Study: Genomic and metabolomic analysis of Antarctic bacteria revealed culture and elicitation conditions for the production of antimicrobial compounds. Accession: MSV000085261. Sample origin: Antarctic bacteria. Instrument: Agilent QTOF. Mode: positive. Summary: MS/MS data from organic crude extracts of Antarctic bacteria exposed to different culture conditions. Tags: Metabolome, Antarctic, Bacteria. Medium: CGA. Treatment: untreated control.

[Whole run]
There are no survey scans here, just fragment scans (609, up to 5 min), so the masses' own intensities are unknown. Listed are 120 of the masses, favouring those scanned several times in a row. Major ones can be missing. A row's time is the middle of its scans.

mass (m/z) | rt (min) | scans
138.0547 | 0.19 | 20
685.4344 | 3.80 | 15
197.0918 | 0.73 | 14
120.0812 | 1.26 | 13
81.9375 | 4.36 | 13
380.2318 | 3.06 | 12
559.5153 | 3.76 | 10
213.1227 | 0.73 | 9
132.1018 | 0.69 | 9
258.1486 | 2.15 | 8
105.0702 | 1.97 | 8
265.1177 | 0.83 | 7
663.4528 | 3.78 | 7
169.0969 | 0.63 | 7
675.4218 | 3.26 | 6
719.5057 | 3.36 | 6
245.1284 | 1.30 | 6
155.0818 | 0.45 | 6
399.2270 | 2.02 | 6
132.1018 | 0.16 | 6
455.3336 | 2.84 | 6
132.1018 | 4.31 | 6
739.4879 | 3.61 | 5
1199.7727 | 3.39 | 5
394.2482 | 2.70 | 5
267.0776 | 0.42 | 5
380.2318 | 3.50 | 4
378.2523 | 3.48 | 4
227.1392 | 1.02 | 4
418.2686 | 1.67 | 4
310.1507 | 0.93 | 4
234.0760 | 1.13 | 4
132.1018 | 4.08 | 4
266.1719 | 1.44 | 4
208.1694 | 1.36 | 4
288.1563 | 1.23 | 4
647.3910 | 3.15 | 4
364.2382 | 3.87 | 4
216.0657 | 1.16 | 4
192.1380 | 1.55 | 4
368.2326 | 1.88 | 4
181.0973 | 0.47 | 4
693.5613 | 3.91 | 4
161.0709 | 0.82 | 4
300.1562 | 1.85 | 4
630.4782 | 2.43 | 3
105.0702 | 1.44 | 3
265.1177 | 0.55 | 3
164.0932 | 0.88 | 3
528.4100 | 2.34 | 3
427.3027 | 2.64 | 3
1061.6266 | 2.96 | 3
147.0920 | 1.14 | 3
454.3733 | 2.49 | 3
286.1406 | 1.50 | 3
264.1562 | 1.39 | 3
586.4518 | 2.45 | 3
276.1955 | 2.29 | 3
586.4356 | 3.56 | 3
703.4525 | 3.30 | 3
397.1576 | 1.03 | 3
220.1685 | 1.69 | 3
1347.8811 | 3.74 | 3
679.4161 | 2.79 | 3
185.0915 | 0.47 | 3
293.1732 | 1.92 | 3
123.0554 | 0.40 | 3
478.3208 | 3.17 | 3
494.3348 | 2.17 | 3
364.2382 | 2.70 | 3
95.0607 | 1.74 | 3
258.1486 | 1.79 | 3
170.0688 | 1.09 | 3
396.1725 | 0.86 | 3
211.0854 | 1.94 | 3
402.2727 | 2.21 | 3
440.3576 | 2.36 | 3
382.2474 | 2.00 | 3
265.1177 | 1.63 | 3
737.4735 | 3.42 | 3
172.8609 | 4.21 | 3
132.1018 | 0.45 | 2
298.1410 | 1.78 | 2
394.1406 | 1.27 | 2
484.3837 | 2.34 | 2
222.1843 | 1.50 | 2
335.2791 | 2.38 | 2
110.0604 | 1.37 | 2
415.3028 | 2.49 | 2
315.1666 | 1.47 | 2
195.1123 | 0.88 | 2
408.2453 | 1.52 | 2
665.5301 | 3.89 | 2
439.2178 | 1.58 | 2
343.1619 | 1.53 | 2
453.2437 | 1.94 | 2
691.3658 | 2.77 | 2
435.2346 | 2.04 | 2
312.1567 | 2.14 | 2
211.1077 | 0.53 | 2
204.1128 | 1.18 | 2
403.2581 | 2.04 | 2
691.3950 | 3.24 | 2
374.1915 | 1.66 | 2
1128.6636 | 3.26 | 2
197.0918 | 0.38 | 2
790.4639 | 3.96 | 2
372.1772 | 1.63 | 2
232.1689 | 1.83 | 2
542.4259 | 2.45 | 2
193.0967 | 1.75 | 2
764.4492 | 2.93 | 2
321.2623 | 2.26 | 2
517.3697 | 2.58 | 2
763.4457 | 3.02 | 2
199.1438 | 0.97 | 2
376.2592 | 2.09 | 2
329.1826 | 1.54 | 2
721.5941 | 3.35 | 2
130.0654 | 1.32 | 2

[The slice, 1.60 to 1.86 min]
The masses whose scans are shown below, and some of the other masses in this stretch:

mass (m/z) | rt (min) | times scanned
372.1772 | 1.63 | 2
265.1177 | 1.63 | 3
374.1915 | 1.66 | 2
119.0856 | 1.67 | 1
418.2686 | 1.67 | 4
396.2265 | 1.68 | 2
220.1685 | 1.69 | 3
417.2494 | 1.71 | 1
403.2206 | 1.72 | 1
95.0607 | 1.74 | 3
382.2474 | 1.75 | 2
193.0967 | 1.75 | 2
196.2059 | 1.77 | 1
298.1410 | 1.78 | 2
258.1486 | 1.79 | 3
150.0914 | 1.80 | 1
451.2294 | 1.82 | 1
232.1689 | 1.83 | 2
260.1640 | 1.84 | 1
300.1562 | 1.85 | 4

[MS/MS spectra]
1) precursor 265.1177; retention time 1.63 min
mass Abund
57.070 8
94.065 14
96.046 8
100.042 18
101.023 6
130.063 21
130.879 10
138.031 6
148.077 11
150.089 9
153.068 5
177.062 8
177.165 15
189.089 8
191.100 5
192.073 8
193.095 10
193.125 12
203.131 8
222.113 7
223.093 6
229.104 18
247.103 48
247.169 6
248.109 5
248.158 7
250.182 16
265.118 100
Best ion formula, uncertain: C13H17N2O4+. This scan alone may not settle the call.

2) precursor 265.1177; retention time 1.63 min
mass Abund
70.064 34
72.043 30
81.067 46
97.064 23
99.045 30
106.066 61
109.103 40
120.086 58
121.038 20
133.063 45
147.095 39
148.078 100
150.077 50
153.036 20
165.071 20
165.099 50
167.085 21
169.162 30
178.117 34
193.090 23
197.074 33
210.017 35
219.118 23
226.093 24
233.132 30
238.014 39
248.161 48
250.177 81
Best ion formula, uncertain: C13H17N2O4+. This scan alone may not settle the call. Some main peaks are unassigned, so the spectrum may be mixed.

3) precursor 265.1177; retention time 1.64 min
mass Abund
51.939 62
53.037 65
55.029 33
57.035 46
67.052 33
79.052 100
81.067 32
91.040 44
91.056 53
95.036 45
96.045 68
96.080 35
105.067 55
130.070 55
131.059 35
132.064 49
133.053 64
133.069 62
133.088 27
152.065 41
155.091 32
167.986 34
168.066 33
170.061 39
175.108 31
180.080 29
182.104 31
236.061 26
Best ion formula, uncertain: C13H17N2O4+. This scan alone may not settle the call.

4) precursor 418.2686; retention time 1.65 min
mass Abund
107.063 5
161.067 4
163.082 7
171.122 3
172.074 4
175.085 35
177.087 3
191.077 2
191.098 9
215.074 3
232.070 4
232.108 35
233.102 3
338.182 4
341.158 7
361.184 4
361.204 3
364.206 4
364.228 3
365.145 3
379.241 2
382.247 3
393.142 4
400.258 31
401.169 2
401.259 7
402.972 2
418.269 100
Losses from the precursor: H2O to 400.258. Formula candidates: C23H36N3O4+, score 0.56; C19H42NNaO5P+, score 0.08. Top candidate: [M+H]+ of C23H35N3O4. If C23H36N3O4+: assigned product ions: 400.258 C23H34N3O3+, 382.247 C23H32N3O2+, 338.182 C20H24N3O2+, 232.108 C12H14N3O2+, 232.070 C11H10N3O3+, 177.087 C6H13N2O4+, 175.085 C10H11N2O+, 172.074 C11H10NO+.

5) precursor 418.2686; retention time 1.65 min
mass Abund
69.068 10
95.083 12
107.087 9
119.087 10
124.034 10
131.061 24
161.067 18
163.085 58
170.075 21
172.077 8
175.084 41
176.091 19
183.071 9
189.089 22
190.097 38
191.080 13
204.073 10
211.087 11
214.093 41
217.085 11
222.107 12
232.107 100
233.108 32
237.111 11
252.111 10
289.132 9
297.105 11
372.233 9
Fragments with one fitting formula: 107.087 C8H11+, 69.068 C5H9+.

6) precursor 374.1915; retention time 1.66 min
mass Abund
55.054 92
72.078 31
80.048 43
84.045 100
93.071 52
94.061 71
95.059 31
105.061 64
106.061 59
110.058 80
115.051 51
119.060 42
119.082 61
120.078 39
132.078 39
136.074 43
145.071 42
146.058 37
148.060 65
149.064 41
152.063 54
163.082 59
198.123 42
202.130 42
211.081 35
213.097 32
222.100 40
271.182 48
Fragments with one fitting formula: 93.071 C7H9+, 84.045 C4H6NO+, 55.054 C4H7+. Commonly read as 84.045 (glutamate or glutamine fragment), though other structures fit.

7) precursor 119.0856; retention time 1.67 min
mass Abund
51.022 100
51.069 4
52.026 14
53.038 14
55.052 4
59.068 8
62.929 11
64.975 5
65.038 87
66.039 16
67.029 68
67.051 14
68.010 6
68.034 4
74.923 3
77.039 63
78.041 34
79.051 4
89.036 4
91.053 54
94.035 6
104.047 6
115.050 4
The ion is C9H11+. This scan alone may not settle the call. Confidence 0.98.
Fragment ions: 91.053 C7H7+ | 77.039 C6H5+ | 65.038 C5H5+ | 53.038 C4H5+ | 51.022 C4H3+

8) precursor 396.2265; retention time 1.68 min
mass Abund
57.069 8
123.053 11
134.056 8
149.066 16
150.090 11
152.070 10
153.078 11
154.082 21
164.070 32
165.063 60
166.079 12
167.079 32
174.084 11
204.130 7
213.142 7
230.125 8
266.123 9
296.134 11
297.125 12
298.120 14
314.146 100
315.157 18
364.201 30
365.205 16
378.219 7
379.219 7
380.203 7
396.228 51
Losses from the precursor: CH4O to 364.201. Fragments with one fitting formula: 57.069 C4H9+.

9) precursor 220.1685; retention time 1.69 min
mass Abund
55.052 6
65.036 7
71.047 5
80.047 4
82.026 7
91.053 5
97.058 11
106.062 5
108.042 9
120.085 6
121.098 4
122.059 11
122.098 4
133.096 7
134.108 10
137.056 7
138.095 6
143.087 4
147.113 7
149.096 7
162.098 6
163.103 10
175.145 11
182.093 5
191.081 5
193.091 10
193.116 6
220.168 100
Best ion formula, uncertain: C14H22NO+.

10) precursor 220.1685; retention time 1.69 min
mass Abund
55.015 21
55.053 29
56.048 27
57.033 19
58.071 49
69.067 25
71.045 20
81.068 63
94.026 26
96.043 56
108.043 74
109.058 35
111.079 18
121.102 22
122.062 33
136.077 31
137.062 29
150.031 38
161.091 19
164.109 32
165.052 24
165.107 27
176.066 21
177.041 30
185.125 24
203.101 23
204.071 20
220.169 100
Best ion formula, uncertain: C14H22NO+. Some main peaks are unassigned, so the spectrum may be mixed.

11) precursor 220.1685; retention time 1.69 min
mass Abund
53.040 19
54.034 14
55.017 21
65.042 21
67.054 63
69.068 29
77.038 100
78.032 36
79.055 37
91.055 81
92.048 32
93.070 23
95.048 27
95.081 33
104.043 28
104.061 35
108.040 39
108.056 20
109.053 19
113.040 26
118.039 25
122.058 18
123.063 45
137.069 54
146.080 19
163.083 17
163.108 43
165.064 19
Best ion formula, uncertain: C14H22NO+. Confidence 0.57.
Fragment ions: 122.058 C7H8NO+ | 113.040 C9H5+ | 95.048 C6H7O+ | 93.070 C7H9+ | 92.048 C6H6N+ | 91.055 C7H7+ | 79.055 C6H7+ | 78.032 C5H4N+ | 77.038 C6H5+ | 67.054 C5H7+ | 55.017 C3H3O+ | 54.034 C3H4N+

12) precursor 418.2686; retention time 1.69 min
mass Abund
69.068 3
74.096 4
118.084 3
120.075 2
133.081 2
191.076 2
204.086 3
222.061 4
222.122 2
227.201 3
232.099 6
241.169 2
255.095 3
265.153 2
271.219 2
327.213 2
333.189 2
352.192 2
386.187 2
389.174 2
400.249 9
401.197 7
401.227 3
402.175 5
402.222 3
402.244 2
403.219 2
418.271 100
Fragments with one fitting formula: 118.084 C5H12NO2+, 74.096 C4H12N+.

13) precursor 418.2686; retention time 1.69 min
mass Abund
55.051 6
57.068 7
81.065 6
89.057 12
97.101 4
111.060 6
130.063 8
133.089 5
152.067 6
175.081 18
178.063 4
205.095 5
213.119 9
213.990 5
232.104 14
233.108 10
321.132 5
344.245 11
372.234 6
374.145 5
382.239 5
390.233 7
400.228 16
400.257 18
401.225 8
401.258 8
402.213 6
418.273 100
Losses from the precursor: H2O to 400.257. Fragments with one fitting formula: 97.101 C7H13+.

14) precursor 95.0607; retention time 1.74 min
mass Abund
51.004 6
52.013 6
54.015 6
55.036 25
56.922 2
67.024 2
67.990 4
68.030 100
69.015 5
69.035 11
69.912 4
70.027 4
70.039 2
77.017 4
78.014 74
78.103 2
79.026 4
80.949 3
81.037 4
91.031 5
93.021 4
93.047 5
Best ion formula, uncertain: C5H7N2+. This scan alone may not settle the call. Some main peaks are unassigned, so the spectrum may be mixed.

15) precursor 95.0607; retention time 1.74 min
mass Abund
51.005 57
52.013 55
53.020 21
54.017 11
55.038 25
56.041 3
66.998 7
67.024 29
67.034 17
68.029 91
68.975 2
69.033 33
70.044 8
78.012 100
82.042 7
Best ion formula, uncertain: C5H7N2+. This scan alone may not settle the call. Some main peaks are unassigned, so the spectrum may be mixed.

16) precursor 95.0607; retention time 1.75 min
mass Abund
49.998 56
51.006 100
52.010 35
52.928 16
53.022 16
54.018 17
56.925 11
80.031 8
Best ion formula, uncertain: C5H7N2+. This scan alone may not settle the call. Some main peaks are unassigned, so the spectrum may be mixed.

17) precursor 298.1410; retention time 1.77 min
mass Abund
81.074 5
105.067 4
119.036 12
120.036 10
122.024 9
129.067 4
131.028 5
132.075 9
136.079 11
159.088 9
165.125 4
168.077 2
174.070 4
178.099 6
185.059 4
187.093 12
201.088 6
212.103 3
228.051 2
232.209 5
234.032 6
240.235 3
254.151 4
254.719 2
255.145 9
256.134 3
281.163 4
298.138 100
Losses from the precursor: CO2 to 254.151.

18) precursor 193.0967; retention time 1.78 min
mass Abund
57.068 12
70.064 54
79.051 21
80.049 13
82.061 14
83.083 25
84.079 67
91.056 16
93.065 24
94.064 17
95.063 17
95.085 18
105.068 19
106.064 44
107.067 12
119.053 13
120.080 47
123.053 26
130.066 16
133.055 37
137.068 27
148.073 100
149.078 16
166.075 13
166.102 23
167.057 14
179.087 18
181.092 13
Best ion formula, uncertain: C10H13N2O2+. This scan alone may not settle the call. Some main peaks are unassigned, so the spectrum may be mixed.

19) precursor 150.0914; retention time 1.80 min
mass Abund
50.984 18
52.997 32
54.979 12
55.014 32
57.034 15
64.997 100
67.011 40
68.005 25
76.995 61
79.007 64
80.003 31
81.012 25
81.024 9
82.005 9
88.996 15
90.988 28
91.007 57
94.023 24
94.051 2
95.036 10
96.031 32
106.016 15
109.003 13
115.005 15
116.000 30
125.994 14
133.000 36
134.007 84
Best ion formula, uncertain: C9H12NO+. This scan alone may not settle the call. Some main peaks are unassigned, so the spectrum may be mixed.

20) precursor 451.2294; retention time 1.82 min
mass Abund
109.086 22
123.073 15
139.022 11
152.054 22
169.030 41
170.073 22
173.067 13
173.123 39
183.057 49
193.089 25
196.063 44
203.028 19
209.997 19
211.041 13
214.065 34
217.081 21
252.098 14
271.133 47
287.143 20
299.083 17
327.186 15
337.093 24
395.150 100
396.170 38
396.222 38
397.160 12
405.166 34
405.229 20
The ion is C22H36NaO8+. Another ion of the same compound would help confirm this. Some main peaks are unassigned, so the spectrum may be mixed.

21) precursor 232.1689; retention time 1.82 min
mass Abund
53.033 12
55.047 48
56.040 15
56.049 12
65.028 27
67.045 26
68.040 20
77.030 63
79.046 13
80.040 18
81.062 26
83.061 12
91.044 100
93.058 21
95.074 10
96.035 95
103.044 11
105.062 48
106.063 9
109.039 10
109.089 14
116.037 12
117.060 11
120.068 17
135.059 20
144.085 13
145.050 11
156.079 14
Unassigned.

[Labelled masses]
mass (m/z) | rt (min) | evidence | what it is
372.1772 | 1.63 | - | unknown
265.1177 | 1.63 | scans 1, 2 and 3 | tentatively C13H17N2O4+
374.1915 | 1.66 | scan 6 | unknown
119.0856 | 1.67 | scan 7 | probably C9H11+
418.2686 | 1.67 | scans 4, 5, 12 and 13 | unknown
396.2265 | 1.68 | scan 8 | unknown
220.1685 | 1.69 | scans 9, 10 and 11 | tentatively C14H22NO+
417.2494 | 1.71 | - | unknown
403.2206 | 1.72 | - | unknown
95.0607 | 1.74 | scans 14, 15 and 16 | tentatively C5H7N2+ (the spectrum may be mixed)
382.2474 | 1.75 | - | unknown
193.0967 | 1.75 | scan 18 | tentatively C10H13N2O2+ (the spectrum may be mixed)
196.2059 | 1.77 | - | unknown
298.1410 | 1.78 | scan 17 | unknown
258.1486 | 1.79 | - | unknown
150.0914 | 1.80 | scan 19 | tentatively C9H12NO+ (the spectrum may be mixed)
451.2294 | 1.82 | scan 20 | probably C22H36NaO8+ (the spectrum may be mixed)
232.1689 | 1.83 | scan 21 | unknown
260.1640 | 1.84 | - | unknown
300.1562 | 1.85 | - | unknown